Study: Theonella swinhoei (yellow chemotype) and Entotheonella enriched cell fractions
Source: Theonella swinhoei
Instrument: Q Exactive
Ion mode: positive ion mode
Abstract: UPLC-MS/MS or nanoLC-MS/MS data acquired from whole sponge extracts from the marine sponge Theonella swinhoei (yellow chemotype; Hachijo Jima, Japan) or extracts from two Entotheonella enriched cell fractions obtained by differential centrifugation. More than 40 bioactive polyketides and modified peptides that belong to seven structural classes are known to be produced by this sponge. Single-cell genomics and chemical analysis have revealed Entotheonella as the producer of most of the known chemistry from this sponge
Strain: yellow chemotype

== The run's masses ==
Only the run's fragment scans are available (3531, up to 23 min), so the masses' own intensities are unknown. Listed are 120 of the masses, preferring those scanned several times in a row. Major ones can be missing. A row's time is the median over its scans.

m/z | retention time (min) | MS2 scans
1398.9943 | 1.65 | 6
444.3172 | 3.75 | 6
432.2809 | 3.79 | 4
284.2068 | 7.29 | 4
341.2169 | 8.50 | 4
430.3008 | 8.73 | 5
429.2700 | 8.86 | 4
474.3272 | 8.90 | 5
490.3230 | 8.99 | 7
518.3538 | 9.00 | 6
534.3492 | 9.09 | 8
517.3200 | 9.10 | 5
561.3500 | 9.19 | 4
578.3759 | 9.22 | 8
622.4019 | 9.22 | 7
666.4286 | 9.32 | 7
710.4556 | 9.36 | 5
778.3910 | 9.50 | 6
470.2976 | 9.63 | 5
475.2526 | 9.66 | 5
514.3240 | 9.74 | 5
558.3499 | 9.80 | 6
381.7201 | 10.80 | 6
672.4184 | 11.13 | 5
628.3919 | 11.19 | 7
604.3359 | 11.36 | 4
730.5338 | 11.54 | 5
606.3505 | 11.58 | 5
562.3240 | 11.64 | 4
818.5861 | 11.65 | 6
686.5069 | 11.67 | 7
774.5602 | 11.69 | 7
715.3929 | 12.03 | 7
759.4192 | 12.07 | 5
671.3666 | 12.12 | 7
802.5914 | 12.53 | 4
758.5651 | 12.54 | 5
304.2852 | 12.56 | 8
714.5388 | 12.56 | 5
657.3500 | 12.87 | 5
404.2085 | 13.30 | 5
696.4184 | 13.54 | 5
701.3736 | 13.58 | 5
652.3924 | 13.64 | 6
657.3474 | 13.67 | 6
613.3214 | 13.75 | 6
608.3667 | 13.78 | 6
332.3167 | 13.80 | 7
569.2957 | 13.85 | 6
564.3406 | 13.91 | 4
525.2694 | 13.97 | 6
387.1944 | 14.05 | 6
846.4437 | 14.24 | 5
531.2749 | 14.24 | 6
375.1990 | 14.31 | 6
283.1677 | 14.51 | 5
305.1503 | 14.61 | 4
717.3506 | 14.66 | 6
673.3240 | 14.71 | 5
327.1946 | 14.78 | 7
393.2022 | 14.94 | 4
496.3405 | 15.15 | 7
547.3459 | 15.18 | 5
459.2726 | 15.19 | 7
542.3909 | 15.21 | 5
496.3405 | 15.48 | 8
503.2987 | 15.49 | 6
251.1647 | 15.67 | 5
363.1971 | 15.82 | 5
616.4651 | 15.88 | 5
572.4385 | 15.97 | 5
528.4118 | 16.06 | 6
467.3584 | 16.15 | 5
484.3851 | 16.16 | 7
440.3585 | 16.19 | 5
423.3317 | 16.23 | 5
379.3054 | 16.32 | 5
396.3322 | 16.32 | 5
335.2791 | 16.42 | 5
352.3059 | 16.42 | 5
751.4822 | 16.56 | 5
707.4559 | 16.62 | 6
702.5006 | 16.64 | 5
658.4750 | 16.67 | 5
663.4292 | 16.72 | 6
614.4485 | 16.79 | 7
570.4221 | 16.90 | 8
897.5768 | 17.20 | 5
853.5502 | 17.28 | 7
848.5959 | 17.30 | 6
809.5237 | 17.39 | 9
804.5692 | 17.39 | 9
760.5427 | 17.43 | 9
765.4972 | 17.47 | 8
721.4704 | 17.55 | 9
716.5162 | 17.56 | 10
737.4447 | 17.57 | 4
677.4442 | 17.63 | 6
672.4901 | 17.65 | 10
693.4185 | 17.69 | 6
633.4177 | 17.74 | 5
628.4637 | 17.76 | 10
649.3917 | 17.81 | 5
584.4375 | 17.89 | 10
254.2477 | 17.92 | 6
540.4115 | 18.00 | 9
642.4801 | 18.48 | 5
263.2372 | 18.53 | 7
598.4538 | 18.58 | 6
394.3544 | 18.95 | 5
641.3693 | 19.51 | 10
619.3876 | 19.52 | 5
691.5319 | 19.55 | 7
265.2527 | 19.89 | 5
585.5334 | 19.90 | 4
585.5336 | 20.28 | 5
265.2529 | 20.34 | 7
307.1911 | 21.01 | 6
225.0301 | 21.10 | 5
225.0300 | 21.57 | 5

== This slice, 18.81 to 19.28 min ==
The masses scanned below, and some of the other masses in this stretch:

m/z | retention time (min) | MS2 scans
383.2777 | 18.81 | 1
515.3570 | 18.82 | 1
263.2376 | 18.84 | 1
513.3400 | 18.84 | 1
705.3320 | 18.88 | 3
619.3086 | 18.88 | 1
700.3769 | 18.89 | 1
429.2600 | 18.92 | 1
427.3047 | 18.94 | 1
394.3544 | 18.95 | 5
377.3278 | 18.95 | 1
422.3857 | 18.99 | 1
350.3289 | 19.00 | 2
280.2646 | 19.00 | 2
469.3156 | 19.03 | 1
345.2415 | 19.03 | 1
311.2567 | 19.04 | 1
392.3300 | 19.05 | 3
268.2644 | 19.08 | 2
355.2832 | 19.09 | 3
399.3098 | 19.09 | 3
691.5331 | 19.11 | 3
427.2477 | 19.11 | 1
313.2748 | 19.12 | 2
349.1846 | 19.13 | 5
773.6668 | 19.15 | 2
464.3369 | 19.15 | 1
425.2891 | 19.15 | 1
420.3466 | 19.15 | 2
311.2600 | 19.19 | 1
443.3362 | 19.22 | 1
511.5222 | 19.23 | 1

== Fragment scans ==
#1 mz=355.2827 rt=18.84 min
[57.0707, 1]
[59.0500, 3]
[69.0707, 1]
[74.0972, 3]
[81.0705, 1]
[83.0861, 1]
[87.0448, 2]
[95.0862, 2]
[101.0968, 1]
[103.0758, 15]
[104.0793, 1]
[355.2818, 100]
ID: By mass alone: 103.0758 C5H11O2+, 101.0968 C6H13O+, 95.0862 C7H11+, 87.0448 C4H7O2+, 83.0861 C6H11+, 81.0705 C6H9+, 74.0972 C4H12N+, 69.0707 C5H9+, 59.0500 C3H7O+, 57.0707 C4H9+.

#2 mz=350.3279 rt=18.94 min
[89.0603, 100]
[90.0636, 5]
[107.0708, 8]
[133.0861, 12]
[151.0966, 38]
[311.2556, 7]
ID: Ion C19H44NO4+, likely [M+NH4]+ of C19H40O4; structure open. Likely class: Organooxygen compounds.
Annotated peaks:
  107.0708: C4H11O3+
  151.0966: C6H15O4+
Possible structures for C19H40O4 [M+NH4]+ (probability):
  2-[2-(2-tridecoxyethoxy)ethoxy]ethanol, CCCCCCCCCCCCCOCCOCCOCCO, p=0.50
  2-[2-(2-tridecan-2-yloxyethoxy)ethoxy]ethanol, CCCCCCCCCCCC(C)OCCOCCOCCO, p=0.09
  none of these, p=0.41

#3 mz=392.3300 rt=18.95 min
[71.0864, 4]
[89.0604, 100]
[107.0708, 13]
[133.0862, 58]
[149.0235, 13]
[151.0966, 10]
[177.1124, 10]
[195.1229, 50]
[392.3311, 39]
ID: By mass alone: 107.0708 C4H11O3+, 89.0604 C4H9O2+. Often a marker: 89.0604 (polyethylene glycol unit); isomers are possible.

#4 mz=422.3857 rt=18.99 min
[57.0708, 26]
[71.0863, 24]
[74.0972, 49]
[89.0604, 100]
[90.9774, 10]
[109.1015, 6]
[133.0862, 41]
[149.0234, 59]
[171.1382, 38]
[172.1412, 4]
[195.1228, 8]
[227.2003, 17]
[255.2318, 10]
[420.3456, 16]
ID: By mass alone: 109.1015 C8H13+, 89.0604 C4H9O2+, 74.0972 C4H12N+, 71.0863 C5H11+, 57.0708 C4H9+. Often a marker: 89.0604 (polyethylene glycol unit); isomers are possible.

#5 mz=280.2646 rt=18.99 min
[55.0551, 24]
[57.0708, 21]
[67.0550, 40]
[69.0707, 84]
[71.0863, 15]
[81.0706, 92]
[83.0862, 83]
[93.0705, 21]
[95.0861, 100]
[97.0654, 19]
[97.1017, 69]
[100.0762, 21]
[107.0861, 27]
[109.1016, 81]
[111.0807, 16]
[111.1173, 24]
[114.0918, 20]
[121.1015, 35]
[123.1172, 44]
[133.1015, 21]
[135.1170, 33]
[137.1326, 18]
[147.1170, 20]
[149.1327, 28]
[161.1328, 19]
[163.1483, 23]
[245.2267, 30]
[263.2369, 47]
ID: Tentatively the lipid FA 18:2 amide (C18H33NO, [M+H]+).
Annotated peaks:
  55.0551: C4H7+
  57.0708: C4H9+
  67.0550: C5H7+
  69.0707: C5H9+
  71.0863: C5H11+
  81.0706: C6H9+
  83.0862: C6H11+
  93.0705: C7H9+
  95.0861: C7H11+
  97.0654: C6H9O+
  97.1017: C7H13+
  100.0762: C5H10NO+
  107.0861: C8H11+
  109.1016: C8H13+
  111.0807: C7H11O+
  111.1173: C8H15+
  114.0918: C6H12NO+
  121.1015: C9H13+
  123.1172: C9H15+
  135.1170: C10H15+
  137.1326: C10H17+
  147.1170: C11H15+
  149.1327: C11H17+
  163.1483: C12H19+
  245.2267: C18H29+
  263.2369: C18H31O+

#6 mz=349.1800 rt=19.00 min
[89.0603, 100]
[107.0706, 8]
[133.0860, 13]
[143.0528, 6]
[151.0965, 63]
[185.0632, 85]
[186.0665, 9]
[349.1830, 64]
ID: By mass alone: 107.0706 C4H11O3+, 89.0603 C4H9O2+. Often a marker: 89.0603 (polyethylene glycol unit); isomers are possible. Tentative formulas, best first: C15H29N2O5S+, score 0.19.

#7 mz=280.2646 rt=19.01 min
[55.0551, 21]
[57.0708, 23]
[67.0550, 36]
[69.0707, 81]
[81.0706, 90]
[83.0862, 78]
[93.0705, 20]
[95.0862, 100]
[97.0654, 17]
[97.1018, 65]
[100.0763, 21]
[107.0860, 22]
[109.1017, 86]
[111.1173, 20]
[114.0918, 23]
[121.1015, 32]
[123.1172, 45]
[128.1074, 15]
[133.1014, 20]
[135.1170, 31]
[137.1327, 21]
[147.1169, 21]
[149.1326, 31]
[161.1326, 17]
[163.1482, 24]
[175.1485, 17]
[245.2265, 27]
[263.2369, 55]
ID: Tentatively the lipid FA 18:2 amide (C18H33NO, [M+H]+).
Annotated peaks:
  55.0551: C4H7+
  57.0708: C4H9+
  67.0550: C5H7+
  69.0707: C5H9+
  81.0706: C6H9+
  83.0862: C6H11+
  93.0705: C7H9+
  95.0862: C7H11+
  97.0654: C6H9O+
  97.1018: C7H13+
  100.0763: C5H10NO+
  107.0860: C8H11+
  109.1017: C8H13+
  111.1173: C8H15+
  114.0918: C6H12NO+
  121.1015: C9H13+
  123.1172: C9H15+
  128.1074: C7H14NO+
  135.1170: C10H15+
  137.1327: C10H17+
  147.1169: C11H15+
  149.1326: C11H17+
  163.1482: C12H19+
  245.2265: C18H29+
  263.2369: C18H31O+

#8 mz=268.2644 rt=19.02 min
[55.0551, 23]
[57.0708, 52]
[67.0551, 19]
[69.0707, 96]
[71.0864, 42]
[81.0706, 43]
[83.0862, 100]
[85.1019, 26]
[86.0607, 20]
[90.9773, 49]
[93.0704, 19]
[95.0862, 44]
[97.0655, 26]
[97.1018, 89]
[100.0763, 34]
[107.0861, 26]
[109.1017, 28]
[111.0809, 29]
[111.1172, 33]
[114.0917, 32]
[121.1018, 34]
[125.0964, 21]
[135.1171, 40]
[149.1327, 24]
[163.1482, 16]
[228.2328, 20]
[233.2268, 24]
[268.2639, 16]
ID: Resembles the [M+H]+ spectrum of FA 18:1 amide (m/z 282.2791); the precursor differs by -CH2. Likely C17H33NO, observed as [M+H]+. Likely change: one CH2 fewer (demethylated form or lower homolog).
Annotated peaks:
  55.0551: C4H7+
  57.0708: C4H9+
  67.0551: C5H7+
  69.0707: C5H9+
  71.0864: C5H11+
  81.0706: C6H9+
  83.0862: C6H11+
  85.1019: C6H13+
  86.0607: C4H8NO+
  93.0704: C7H9+
  95.0862: C7H11+
  97.0655: C6H9O+
  97.1018: C7H13+
  100.0763: C5H10NO+
  107.0861: C8H11+
  109.1017: C8H13+
  111.0809: C7H11O+
  111.1172: C8H15+
  114.0917: C6H12NO+
  121.1018: C9H13+
  125.0964: C8H13O+
  135.1171: C10H15+
  233.2268: C17H29+
  268.2639: precursor

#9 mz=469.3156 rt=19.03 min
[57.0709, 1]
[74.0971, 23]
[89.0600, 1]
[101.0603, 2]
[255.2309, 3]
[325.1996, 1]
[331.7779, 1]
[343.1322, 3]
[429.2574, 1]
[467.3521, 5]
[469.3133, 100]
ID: By mass alone: 101.0603 C5H9O2+, 89.0600 C4H9O2+, 74.0971 C4H12N+.

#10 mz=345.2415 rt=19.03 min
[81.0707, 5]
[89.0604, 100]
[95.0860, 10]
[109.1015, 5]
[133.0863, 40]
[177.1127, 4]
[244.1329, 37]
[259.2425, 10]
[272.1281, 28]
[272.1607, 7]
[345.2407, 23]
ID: By mass alone: 95.0860 C7H11+, 89.0604 C4H9O2+. Often a marker: 89.0604 (polyethylene glycol unit); isomers are possible.

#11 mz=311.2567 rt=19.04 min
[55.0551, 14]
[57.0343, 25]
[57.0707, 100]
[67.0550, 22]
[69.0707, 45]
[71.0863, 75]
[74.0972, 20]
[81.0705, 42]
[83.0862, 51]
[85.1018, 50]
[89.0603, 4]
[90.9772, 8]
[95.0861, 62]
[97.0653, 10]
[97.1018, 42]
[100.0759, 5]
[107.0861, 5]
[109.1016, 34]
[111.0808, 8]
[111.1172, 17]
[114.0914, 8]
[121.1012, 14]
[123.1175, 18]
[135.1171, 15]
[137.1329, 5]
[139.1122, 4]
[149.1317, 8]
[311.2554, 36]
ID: Level 4: C19H35O3+.
Annotated peaks:
  55.0551: C4H7+
  57.0343: C3H5O+
  57.0707: C4H9+
  67.0550: C5H7+
  69.0707: C5H9+
  71.0863: C5H11+
  81.0705: C6H9+
  83.0862: C6H11+
  85.1018: C6H13+
  95.0861: C7H11+
  97.0653: C6H9O+
  97.1018: C7H13+
  107.0861: C8H11+
  109.1016: C8H13+
  111.0808: C7H11O+
  111.1172: C8H15+
  121.1012: C9H13+
  123.1175: C9H15+
  135.1171: C10H15+
  137.1329: C10H17+
  139.1122: C9H15O+

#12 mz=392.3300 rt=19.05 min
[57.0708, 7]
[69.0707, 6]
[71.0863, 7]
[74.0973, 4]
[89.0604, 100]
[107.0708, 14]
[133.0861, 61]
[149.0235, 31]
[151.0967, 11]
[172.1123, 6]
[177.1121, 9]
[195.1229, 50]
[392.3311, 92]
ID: By mass alone: 172.1123 C12H14N+, 107.0708 C4H11O3+, 89.0604 C4H9O2+, 71.0863 C5H11+, 69.0707 C5H9+, 57.0708 C4H9+. Often a marker: 89.0604 (polyethylene glycol unit); isomers are possible.

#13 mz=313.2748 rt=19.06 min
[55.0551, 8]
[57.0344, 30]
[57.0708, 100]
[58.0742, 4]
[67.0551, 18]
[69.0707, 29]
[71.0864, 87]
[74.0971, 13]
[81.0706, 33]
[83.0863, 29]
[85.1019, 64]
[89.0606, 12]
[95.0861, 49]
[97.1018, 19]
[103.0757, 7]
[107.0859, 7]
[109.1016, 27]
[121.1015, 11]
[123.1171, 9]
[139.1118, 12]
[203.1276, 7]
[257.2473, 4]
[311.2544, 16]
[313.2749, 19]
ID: Likely the lipid MG 16:0 (C19H38O4, [M+H-H2O]+).
Annotated peaks:
  55.0551: C4H7+
  57.0344: C3H5O+
  57.0708: C4H9+
  67.0551: C5H7+
  69.0707: C5H9+
  71.0864: C5H11+
  81.0706: C6H9+
  83.0863: C6H11+
  85.1019: C6H13+
  95.0861: C7H11+
  97.1018: C7H13+
  103.0757: C5H11O2+
  107.0859: C8H11+
  109.1016: C8H13+
  121.1015: C9H13+
  123.1171: C9H15+
  139.1118: C9H15O+
  257.2473: C16H33O2+
  313.2749: precursor

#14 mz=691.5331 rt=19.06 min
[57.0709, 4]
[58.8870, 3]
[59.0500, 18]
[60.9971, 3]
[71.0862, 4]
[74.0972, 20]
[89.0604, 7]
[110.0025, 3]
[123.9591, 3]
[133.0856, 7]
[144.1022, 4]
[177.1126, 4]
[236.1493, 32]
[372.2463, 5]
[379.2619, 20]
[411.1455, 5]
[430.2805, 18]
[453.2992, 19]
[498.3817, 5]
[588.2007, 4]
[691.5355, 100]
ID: By mass alone: 89.0604 C4H9O2+, 74.0972 C4H12N+, 71.0862 C5H11+, 59.0500 C3H7O+, 57.0709 C4H9+. Often a marker: 89.0604 (polyethylene glycol unit); isomers are possible.

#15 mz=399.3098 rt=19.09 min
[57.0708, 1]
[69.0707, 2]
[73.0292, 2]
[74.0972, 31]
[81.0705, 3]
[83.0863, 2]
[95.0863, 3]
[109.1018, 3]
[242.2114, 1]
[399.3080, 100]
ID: The ion is C21H44NaO5+. This ion alone may not settle the call.

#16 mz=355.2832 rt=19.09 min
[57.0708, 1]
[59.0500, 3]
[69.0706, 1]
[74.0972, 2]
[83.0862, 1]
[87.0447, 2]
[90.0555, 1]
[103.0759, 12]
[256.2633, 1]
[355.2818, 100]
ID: By mass alone: 103.0759 C5H11O2+, 90.0555 C3H8NO2+, 87.0447 C4H7O2+, 83.0862 C6H11+, 74.0972 C4H12N+, 69.0706 C5H9+, 59.0500 C3H7O+, 57.0708 C4H9+.

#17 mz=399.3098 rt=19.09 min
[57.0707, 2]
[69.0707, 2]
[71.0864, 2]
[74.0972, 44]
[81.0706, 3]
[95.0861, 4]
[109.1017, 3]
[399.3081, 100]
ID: The ion is C21H44NaO5+. This ion alone may not settle the call.

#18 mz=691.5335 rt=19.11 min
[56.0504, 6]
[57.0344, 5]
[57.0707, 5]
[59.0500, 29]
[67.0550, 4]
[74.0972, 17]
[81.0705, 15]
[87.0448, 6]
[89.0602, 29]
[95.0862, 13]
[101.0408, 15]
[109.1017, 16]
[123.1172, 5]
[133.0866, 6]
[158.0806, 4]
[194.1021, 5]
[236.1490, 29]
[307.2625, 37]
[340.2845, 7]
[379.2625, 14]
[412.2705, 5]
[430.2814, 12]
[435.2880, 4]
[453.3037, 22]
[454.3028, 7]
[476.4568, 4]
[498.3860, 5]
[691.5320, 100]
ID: By mass alone: 123.1172 C9H15+, 109.1017 C8H13+, 95.0862 C7H11+, 89.0602 C4H9O2+, 87.0448 C4H7O2+, 81.0705 C6H9+, 74.0972 C4H12N+, 67.0550 C5H7+, 59.0500 C3H7O+, 57.0707 C4H9+, 57.0344 C3H5O+, 56.0504 C3H6N+. Often a marker: 89.0602 (polyethylene glycol unit); isomers are possible.

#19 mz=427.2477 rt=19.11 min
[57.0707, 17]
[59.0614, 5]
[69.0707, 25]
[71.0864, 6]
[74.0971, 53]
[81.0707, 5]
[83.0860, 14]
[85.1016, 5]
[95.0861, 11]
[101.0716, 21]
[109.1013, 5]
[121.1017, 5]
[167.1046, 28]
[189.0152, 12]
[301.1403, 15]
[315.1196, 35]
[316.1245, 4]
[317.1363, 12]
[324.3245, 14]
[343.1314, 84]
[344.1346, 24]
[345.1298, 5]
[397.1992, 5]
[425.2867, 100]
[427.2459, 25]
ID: By mass alone: 109.1013 C8H13+, 101.0716 C4H9N2O+, 95.0861 C7H11+, 83.0860 C6H11+, 74.0971 C4H12N+, 71.0864 C5H11+, 69.0707 C5H9+, 57.0707 C4H9+.

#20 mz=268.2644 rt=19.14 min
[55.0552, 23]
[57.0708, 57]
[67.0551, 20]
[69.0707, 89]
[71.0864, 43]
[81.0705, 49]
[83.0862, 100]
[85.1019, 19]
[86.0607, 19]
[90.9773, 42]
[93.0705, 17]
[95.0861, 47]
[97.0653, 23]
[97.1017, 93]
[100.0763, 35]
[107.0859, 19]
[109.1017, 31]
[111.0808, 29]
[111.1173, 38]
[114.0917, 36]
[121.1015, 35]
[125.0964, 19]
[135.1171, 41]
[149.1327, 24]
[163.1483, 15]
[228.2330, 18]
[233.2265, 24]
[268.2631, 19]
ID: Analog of FA 18:1 amide; mass difference -14.0157, -CH2. Ion C17H34NO+, neutral C17H33NO. Likely change: one CH2 fewer (demethylated form or lower homolog).
Annotated peaks:
  55.0552: C4H7+
  57.0708: C4H9+
  67.0551: C5H7+
  69.0707: C5H9+
  71.0864: C5H11+
  81.0705: C6H9+
  83.0862: C6H11+
  85.1019: C6H13+
  86.0607: C4H8NO+
  93.0705: C7H9+
  95.0861: C7H11+
  97.0653: C6H9O+
  97.1017: C7H13+
  100.0763: C5H10NO+
  107.0859: C8H11+
  109.1017: C8H13+
  111.0808: C7H11O+
  111.1173: C8H15+
  114.0917: C6H12NO+
  121.1015: C9H13+
  125.0964: C8H13O+
  135.1171: C10H15+
  233.2265: C17H29+
  268.2631: precursor

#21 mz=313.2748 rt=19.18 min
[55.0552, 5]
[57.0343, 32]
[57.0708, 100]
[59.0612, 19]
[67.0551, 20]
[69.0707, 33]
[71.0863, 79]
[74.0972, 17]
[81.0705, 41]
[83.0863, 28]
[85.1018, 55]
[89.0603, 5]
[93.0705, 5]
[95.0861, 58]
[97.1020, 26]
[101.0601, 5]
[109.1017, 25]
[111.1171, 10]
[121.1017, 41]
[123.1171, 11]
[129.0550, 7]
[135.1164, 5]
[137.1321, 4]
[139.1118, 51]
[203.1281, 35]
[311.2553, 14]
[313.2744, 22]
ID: Likely the lipid MG 16:0 (C19H38O4, [M+H-H2O]+).
Annotated peaks:
  55.0552: C4H7+
  57.0343: C3H5O+
  57.0708: C4H9+
  67.0551: C5H7+
  69.0707: C5H9+
  71.0863: C5H11+
  81.0705: C6H9+
  83.0863: C6H11+
  85.1018: C6H13+
  93.0705: C7H9+
  95.0861: C7H11+
  97.1020: C7H13+
  101.0601: C5H9O2+
  109.1017: C8H13+
  111.1171: C8H15+
  121.1017: C9H13+
  123.1171: C9H15+
  129.0550: C6H9O3+
  137.1321: C10H17+
  139.1118: C9H15O+
  313.2744: precursor

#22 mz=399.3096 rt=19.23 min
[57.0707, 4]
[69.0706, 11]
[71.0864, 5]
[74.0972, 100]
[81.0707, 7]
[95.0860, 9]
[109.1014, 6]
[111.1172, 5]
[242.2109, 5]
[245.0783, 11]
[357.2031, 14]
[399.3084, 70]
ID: By mass alone: 109.1014 C8H13+, 95.0860 C7H11+, 81.0707 C6H9+, 74.0972 C4H12N+, 69.0706 C5H9+.

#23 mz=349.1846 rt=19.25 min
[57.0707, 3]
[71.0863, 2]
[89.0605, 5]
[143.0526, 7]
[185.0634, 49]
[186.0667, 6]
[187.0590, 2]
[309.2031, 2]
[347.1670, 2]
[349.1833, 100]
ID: By mass alone: 89.0605 C4H9O2+, 57.0707 C4H9+.

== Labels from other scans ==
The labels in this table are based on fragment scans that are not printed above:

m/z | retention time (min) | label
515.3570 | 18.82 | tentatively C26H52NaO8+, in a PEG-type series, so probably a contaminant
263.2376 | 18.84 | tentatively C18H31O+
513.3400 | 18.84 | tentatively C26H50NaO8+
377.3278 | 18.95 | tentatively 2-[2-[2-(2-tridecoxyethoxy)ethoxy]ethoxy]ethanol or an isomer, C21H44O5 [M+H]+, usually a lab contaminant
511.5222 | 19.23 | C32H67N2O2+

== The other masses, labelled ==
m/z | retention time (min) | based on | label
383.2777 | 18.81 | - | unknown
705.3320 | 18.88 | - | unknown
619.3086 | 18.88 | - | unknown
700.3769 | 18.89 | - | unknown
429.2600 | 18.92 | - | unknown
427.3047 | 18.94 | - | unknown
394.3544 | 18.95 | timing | probably [M+NH4]+ of the molecule that gives 377.3278 (C21H44O5), usually a lab contaminant
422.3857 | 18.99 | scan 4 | unknown
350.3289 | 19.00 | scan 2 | probably C19H40O4 [M+NH4]+
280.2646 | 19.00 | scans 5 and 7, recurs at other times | tentatively FA 18:2 amide, C18H33NO [M+H]+ (perhaps background, or a peak's tail)
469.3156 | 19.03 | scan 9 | unknown
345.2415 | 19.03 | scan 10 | unknown
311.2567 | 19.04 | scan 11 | C19H35O3+
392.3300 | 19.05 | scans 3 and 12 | unknown
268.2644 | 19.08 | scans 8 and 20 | probably C17H33NO [M+H]+
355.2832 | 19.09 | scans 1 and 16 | unknown
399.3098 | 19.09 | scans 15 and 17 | probably C21H44NaO5+
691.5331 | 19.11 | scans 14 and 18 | unknown
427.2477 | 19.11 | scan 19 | unknown
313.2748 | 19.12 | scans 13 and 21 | likely MG 16:0, C19H38O4 [M+H-H2O]+
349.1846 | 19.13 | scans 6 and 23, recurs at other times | unknown (perhaps background, or a peak's tail)
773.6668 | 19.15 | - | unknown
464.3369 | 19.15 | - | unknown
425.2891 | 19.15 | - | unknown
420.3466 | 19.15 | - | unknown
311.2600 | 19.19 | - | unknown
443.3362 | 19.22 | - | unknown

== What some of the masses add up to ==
- At 18.95 min, 2 masses probably come from one molecule, tentatively 2-[2-[2-(2-tridecoxyethoxy)ethoxy]ethoxy]ethanol or an isomer (C21H44O5), usually a lab contaminant: 377.3278 [M+H]+ and 394.3544 [M+NH4]+.